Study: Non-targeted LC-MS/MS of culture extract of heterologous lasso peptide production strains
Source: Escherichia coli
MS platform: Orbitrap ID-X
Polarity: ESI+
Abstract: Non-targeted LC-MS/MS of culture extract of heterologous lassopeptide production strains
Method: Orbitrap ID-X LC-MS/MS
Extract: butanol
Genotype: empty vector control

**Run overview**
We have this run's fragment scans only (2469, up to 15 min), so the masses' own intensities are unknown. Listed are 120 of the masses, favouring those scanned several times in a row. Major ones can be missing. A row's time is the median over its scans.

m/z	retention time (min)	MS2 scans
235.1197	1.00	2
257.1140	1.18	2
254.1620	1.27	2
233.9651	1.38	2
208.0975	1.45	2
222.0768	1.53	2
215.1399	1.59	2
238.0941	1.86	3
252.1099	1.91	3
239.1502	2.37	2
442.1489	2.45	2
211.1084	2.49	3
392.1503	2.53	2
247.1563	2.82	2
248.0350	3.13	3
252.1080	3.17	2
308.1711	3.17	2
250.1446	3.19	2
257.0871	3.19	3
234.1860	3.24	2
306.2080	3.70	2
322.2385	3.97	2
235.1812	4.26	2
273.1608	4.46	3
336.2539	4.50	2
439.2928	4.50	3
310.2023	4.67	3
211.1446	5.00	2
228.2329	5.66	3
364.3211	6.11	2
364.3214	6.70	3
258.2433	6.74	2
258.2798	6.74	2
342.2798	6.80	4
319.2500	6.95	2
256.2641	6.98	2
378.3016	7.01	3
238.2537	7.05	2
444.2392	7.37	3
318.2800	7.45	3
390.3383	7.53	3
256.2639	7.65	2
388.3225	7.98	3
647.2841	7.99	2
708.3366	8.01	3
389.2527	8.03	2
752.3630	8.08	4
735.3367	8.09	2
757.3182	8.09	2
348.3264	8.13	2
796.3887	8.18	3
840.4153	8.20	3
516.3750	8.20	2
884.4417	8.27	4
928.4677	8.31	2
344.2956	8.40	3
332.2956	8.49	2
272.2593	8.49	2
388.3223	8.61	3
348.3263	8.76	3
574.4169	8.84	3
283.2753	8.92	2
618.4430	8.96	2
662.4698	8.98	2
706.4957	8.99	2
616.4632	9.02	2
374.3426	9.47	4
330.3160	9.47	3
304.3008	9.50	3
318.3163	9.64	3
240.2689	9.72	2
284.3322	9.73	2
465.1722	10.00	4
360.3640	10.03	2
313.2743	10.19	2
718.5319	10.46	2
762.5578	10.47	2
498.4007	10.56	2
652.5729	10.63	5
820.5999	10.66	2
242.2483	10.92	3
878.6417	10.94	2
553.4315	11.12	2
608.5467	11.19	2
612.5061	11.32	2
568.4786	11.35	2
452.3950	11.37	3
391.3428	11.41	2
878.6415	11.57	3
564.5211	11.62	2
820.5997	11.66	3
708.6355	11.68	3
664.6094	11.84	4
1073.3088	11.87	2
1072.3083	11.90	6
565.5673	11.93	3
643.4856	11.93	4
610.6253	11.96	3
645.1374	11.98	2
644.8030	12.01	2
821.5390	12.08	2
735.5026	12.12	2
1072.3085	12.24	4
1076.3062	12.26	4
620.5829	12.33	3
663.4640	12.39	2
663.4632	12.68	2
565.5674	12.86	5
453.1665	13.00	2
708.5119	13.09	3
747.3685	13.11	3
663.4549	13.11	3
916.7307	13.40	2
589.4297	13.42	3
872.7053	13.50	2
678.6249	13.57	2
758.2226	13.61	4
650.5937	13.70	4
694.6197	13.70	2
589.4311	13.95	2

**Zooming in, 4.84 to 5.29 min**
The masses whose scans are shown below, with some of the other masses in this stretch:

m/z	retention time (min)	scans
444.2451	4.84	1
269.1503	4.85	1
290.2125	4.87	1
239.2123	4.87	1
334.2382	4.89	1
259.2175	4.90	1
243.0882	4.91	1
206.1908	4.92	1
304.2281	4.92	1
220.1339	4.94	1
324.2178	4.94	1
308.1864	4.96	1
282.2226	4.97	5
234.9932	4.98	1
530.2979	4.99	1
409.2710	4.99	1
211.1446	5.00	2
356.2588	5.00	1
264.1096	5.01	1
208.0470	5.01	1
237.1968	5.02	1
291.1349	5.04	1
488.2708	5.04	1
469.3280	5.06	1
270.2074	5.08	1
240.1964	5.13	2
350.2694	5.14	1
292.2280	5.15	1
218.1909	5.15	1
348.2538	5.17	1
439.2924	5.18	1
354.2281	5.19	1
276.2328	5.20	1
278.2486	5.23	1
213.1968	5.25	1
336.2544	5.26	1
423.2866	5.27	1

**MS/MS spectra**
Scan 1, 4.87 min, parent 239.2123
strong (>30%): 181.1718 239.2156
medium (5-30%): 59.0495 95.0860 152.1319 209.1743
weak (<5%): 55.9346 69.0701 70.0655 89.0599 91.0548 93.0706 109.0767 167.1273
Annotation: Low-mass fragments fit 95.0860 C7H11+, 70.0655 C4H8N+, 69.0701 C5H9+, 59.0495 C3H7O+.

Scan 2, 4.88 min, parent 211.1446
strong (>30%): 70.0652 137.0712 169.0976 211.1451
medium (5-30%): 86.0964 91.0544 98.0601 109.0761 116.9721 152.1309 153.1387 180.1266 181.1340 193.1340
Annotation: Ion formula C11H19N2O2+; adduct and structure open.
Peak assignments:
  70.0652 = C4H8N+
  86.0964 = C5H12N+
  91.0544 = C7H7+
  98.0601 = C5H8NO+
  109.0761 = C6H9N2+
  137.0712 = C7H9N2O+ (loss of C4H10O)
  153.1387 = C9H17N2+ (loss of C2H2O2)
  169.0976 = C8H13N2O2+ (loss of C3H6)
  180.1266 = C10H16N2O+•
  181.1340 = C10H17N2O+ (loss of CH2O)
  193.1340 = C11H17N2O+ (loss of H2O)
  211.1451 = precursor

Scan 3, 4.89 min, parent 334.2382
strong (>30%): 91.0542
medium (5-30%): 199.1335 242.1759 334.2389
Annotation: Ion formula C20H32NO3+; adduct and structure open.
Peak assignments:
  91.0542 = C7H7+
  199.1335 = C11H19O3+
  242.1759 = C13H24NO3+ (loss of C7H8)
  334.2389 = precursor
Chance of each structure for C20H32NO3 [M]+:
  C[N+](C)(CCCCC(=O)CCCCCC(=O)O)Cc1ccccc1 (in silico): 0.11
  not listed: 0.89

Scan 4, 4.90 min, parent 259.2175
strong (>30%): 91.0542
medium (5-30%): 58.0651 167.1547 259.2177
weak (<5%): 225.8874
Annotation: Ion formula C17H27N2+; adduct and structure open.
Peak assignments:
  58.0651 = C3H8N+
  91.0542 = C7H7+
  167.1547 = C10H19N2+ (loss of C7H8)
  259.2177 = precursor

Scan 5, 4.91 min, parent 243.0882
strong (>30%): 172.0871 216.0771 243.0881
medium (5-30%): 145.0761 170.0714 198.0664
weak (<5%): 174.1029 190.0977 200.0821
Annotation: Putatively lumichrome (C12H10N4O2, [M+H]+): Cc1cc2nc3[nH]c(=O)[nH]c(=O)c3nc2cc1C. Belongs to Organoheterocyclic compounds / Pteridines and derivatives.
Peak assignments:
  145.0761 = C9H9N2+ (loss of C3H2N2O2)
  170.0714 = C10H8N3+ (loss of C2H3NO2)
  172.0871 = C10H10N3+ (loss of C2HNO2)
  198.0664 = C11H8N3O+ (loss of CH3NO)
  200.0821 = C11H10N3O+ (loss of HNCO)
  216.0771 = C11H10N3O2+ (loss of HCN)
  243.0881 = precursor

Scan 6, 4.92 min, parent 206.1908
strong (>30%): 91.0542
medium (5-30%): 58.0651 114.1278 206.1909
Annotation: Likely formula C14H23N ([M+H]+, ion C14H24N+). Class: Benzene and substituted derivatives.
Peak assignments:
  58.0651 = C3H8N+
  91.0542 = C7H7+
  114.1278 = C7H16N+ (loss of C7H8)
  206.1909 = precursor
Chance of each structure:
  N-benzylheptan-1-amine, CCCCCCCNCc1ccccc1 as [M+H]+: 0.06
  benzyl-dimethyl-(3-methylbutyl)azanium, CC(C)CC[N+](C)(C)Cc1ccccc1 as [M]+: 0.03
  Phenylpropylaminopentane, CCCNC(CCC)Cc1ccccc1 as [M+H]+: 0.03
  not listed: 0.88

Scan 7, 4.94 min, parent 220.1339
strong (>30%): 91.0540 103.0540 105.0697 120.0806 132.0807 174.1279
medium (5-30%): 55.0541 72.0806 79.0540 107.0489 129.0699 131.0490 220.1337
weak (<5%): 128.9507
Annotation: Ion formula C13H18NO2+; adduct and structure open. Class: Carboxylic acids and derivatives.
Peak assignments:
  55.0541 = C4H7+
  72.0806 = C4H10N+
  79.0540 = C6H7+
  91.0540 = C7H7+
  103.0540 = C8H7+
  105.0697 = C8H9+
  107.0489 = C7H7O+
  120.0806 = C8H10N+
  129.0699 = C10H9+ (loss of C3H9NO2)
  131.0490 = C9H7O+ (loss of C4H11NO)
  132.0807 = C9H10N+ (loss of C4H8O2)
  174.1279 = C12H16N+ (loss of CH2O2)
  220.1337 = precursor

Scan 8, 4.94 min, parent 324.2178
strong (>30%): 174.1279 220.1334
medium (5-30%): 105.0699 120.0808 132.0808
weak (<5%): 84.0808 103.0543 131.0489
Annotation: Likely formula C18H29NO4 ([M+H]+, ion C18H30NO4+). Class: Carboxylic acids and derivatives.
Peak assignments:
  84.0808 = C5H10N+
  105.0699 = C8H9+
  120.0808 = C8H10N+
  132.0808 = C9H10N+
  174.1279 = C12H16N+
  220.1334 = C13H18NO2+

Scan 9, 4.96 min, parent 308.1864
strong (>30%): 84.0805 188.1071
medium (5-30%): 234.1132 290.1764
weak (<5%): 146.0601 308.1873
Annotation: Likely formula C17H25NO4 ([M+H]+, ion C17H26NO4+).
Peak assignments:
  84.0805 = C5H10N+
  188.1071 = C12H14NO+
  234.1132 = C13H16NO3+ (loss of C4H10O)
  308.1873 = precursor

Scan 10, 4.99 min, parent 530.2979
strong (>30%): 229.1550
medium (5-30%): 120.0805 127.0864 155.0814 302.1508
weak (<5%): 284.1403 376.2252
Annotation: Likely formula C27H39N5O6 ([M+H]+, ion C27H40N5O6+). Class: Polypeptides.
Peak assignments:
  120.0805 = C8H10N+
  127.0864 = C6H11N2O+
  155.0814 = C7H11N2O2+
  229.1550 = C11H21N2O3+
Chance of each structure for C27H39N5O6 [M+H]+:
  CCC(C)C(NC(=O)C1CCCN1C(=O)C(Cc1ccccc1)NC(=O)C1CCCN1C(=O)CN)C(=O)O: 0.49
  CC(C)CC(NC(=O)C1CCCN1C(=O)C(Cc1ccccc1)NC(=O)C1CCCN1C(=O)CN)C(=O)O: 0.21
  not listed: 0.30

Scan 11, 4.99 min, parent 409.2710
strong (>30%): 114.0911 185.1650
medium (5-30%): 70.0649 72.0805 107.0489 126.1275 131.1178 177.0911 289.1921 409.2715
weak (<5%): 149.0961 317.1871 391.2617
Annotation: Ion C22H37N2O5+; neutral C22H36N2O5, RDBE 6; structure open.
Peak assignments:
  70.0649 = C4H8N+
  72.0805 = C4H10N+
  107.0489 = C7H7O+
  114.0911 = C6H12NO+
  126.1275 = C8H16N+
  131.1178 = C6H15N2O+
  177.0911 = C11H13O2+
  185.1650 = C10H21N2O+
  289.1921 = C17H25N2O2+
  409.2715 = precursor

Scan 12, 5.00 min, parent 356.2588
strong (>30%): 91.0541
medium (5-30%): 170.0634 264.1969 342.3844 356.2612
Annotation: Ion formula C23H34NO2+; adduct and structure open.
Peak assignments:
  91.0541 = C7H7+
  356.2612 = precursor

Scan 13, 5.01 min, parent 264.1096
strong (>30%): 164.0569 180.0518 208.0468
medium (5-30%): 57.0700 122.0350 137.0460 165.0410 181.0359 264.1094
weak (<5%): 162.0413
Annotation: Likely formula C11H13N5O3 ([M+H]+, ion C11H14N5O3+). Class: Pteridines and derivatives.
Peak assignments:
  57.0700 = C4H9+
  122.0350 = C5H4N3O+
  137.0460 = C5H5N4O+
  162.0413 = C6H4N5O+
  164.0569 = C6H6N5O+
  165.0410 = C6H5N4O2+ (loss of C5H9NO)
  180.0518 = C6H6N5O2+ (loss of C5H8O)
  181.0359 = C6H5N4O3+ (loss of C5H9N)
  208.0468 = C7H6N5O3+ (loss of C4H8)
  264.1094 = precursor

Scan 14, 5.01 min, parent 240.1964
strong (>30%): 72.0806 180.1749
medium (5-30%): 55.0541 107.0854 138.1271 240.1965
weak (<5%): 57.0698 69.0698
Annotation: Ion formula C14H26NO2+; adduct and structure open.
Peak assignments:
  55.0541 = C4H7+
  57.0698 = C4H9+
  72.0806 = C4H10N+
  107.0854 = C8H11+
  138.1271 = C9H16N+
  180.1749 = C12H22N+ (loss of C2H4O2)
  240.1965 = precursor

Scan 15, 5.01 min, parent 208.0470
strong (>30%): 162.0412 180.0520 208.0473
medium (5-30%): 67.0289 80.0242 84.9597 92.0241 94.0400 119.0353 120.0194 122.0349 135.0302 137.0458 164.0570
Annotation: [M+H]+ of C7H5N5O3. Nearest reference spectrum Pterin-6-carboxylic acid, Nc1nc(=O)c2nc(C(=O)O)cnc2[nH]1; the fit is partial, so an isomer is as likely. Class: Organoheterocyclic compounds > Pteridines and derivatives.
Peak assignments:
  67.0289 = C3H3N2+
  80.0242 = C3H2N3+
  92.0241 = C4H2N3+
  94.0400 = C4H4N3+
  119.0353 = C5H3N4+ (loss of C2H3NO3)
  122.0349 = C5H4N3O+ (loss of C2H2N2O2)
  135.0302 = C5H3N4O+ (loss of C2H3NO2)
  137.0458 = C5H5N4O+ (loss of C2HNO2)
  162.0412 = C6H4N5O+ (loss of CH2O2)
  164.0570 = C6H6N5O+ (loss of CO2)
  180.0520 = C6H6N5O2+ (loss of CO)
  208.0473 = precursor

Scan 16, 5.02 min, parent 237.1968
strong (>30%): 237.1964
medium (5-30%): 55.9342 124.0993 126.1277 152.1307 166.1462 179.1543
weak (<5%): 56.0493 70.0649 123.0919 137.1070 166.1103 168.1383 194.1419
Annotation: Low-mass fragments fit 168.1383 C10H18NO+, 137.1070 C8H13N2+, 126.1277 C8H16N+, 123.0919 C7H11N2+, 70.0649 C4H8N+, 56.0493 C3H6N+.

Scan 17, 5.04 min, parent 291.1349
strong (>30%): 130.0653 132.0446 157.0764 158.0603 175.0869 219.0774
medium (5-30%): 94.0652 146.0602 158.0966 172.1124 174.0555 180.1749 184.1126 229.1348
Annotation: Tentative composition C15H19N2O4+. A better scan would help confirm this.
Peak assignments:
  94.0652 = C6H8N+
  130.0653 = C9H8N+
  132.0446 = C8H6NO+
  146.0602 = C9H8NO+
  157.0764 = C10H9N2+
  158.0603 = C10H8NO+
  158.0966 = C11H12N+
  172.1124 = C12H14N+
  174.0555 = C10H8NO2+
  175.0869 = C10H11N2O+
  184.1126 = C13H14N+

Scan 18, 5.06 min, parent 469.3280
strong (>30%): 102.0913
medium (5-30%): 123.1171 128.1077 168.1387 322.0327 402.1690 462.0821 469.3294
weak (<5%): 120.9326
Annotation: Tentative composition C25H45N2O6+.
Peak assignments:
  102.0913 = C5H12NO+
  123.1171 = C9H15+
  128.1077 = C7H14NO+
  168.1387 = C10H18NO+
  469.3294 = precursor

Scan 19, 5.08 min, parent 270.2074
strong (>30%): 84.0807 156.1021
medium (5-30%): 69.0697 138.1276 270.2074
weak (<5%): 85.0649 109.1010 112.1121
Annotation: Ion formula C15H28NO3+; adduct and structure open.
Peak assignments:
  69.0697 = C5H9+
  84.0807 = C5H10N+
  138.1276 = C9H16N+
  156.1021 = C8H14NO2+
  270.2074 = precursor

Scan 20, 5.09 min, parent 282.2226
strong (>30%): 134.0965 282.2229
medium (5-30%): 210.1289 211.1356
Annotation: Ion formula C20H28N+; adduct and structure open.
Peak assignments:
  134.0965 = C9H12N+
  211.1356 = C15H17N+•
  282.2229 = precursor
Chance of each structure for C20H27N [M+H]+:
  N-phenyl-4-(2,4,4-trimethylpentan-2-yl)aniline, CC(C)(C)CC(C)(C)c1ccc(Nc2ccccc2)cc1: 0.14
  not listed: 0.86

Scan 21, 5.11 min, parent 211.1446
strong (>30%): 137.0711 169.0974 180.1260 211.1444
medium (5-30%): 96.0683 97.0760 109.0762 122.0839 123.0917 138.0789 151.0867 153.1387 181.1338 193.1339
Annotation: Likely formula C11H18N2O2 ([M+H]+, ion C11H19N2O2+).
Peak assignments:
  97.0760 = C5H9N2+
  109.0762 = C6H9N2+
  123.0917 = C7H11N2+ (loss of C4H8O2)
  137.0711 = C7H9N2O+ (loss of C4H10O)
  138.0789 = C7H10N2O+•
  151.0867 = C8H11N2O+ (loss of C3H8O)
  153.1387 = C9H17N2+ (loss of C2H2O2)
  169.0974 = C8H13N2O2+ (loss of C3H6)
  180.1260 = C10H16N2O+•
  181.1338 = C10H17N2O+ (loss of CH2O)
  193.1339 = C11H17N2O+ (loss of H2O)
  211.1444 = precursor
Chance of each structure for C11H18N2O2 [M+H]+:
  CC(C)Cc1ncc(C(C)CO)[nH]c1=O (in silico): 0.08
  Cyclo(proline-leucine), CC(C)CC1NC(=O)C2CCCN2C1=O: 0.05
  1-hydroxy-3-(2-methylpropyl)-6-propan-2-ylpyrazin-2-one, CC(C)Cc1ncc(C(C)C)n(O)c1=O: 0.03
  not listed: 0.84

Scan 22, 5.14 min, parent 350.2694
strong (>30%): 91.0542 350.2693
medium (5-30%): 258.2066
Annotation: Ion formula C21H36NO3+; adduct and structure open.
Peak assignments:
  91.0542 = C7H7+
  258.2066 = C14H28NO3+ (loss of C7H8)
  350.2693 = precursor

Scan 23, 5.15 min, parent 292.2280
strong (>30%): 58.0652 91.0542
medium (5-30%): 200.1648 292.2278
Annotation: Likely formula C18H30NO2 ([M]+, ion C18H30NO2+). Class: Benzene and substituted derivatives.
Peak assignments:
  58.0652 = C3H8N+
  91.0542 = C7H7+
  200.1648 = C11H22NO2+ (loss of C7H8)
  292.2278 = precursor
Chance of each structure for C18H30NO2 [M]+:
  C[N+](C)(CCCCCCCCC(=O)O)Cc1ccccc1 (in silico): 0.13
  not listed: 0.87

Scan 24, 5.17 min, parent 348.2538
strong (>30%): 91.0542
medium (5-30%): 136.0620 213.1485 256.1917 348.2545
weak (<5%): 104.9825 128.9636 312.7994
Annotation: Likely formula C21H34NO3 ([M]+, ion C21H34NO3+). Class: Benzene and substituted derivatives.
Peak assignments:
  91.0542 = C7H7+
  213.1485 = C12H21O3+
  256.1917 = C14H26NO3+ (loss of C7H8)
  348.2545 = precursor

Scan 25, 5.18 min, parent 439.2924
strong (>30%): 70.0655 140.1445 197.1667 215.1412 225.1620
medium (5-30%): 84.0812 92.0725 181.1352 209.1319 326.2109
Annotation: Likely formula C22H38N4O5 ([M+H]+, ion C22H39N4O5+). Class: Carboxylic acids and derivatives.
Peak assignments:
  70.0655 = C4H8N+
  84.0812 = C5H10N+
  209.1319 = C16H17+
  215.1412 = C13H17N3+•
  326.2109 = C21H28NO2+

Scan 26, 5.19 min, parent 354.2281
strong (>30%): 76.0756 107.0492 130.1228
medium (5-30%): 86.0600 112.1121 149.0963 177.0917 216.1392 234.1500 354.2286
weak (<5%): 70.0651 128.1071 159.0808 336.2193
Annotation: Likely formula C19H31NO5 ([M+H]+, ion C19H32NO5+).
Peak assignments:
  76.0756 = C3H10NO+
  86.0600 = C4H8NO+
  107.0492 = C7H7O+
  112.1121 = C7H14N+
  128.1071 = C7H14NO+
  130.1228 = C7H16NO+
  149.0963 = C10H13O+
  159.0808 = C11H11O+
  177.0917 = C11H13O2+
  354.2286 = precursor

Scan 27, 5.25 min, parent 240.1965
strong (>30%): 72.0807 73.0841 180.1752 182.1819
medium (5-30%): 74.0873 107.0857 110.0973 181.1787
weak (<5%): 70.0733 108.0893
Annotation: Tentative composition C14H26NO2+. Much of the strong signal is not assigned to this ion.

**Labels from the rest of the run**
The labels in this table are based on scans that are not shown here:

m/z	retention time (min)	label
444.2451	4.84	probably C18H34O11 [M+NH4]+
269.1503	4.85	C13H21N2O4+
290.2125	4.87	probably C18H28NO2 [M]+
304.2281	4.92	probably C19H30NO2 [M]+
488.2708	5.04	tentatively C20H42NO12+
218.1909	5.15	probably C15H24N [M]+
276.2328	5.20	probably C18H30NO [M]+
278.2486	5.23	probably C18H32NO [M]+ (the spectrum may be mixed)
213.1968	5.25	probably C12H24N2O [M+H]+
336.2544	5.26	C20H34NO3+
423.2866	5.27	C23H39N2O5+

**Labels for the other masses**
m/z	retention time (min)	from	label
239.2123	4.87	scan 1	unassigned
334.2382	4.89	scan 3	C20H32NO3+
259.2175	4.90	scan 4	C17H27N2+
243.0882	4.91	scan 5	putatively lumichrome, C12H10N4O2 [M+H]+
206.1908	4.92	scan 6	probably C14H23N [M+H]+
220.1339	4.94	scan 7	C13H18NO2+
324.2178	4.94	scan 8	probably C18H29NO4 [M+H]+
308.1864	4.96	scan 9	probably C17H25NO4 [M+H]+
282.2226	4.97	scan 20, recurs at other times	C20H28N+ (perhaps background, or a peak's tail)
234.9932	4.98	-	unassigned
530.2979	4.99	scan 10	probably C27H39N5O6 [M+H]+
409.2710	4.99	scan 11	C22H37N2O5+
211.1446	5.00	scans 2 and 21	probably C11H18N2O2 [M+H]+
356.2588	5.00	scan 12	C23H34NO2+
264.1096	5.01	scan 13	probably C11H13N5O3 [M+H]+
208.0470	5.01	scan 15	tentatively Pterin-6-carboxylic acid or an isomer, C7H5N5O3 [M+H]+
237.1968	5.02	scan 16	unassigned
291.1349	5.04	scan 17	tentatively C15H19N2O4+
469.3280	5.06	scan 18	tentatively C25H45N2O6+
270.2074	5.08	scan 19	C15H28NO3+
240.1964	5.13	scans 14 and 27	C14H26NO2+
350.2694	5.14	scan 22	C21H36NO3+
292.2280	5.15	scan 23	probably C18H30NO2 [M]+
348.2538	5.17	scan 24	probably C21H34NO3 [M]+
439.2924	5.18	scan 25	probably C22H38N4O5 [M+H]+
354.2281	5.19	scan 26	probably C19H31NO5 [M+H]+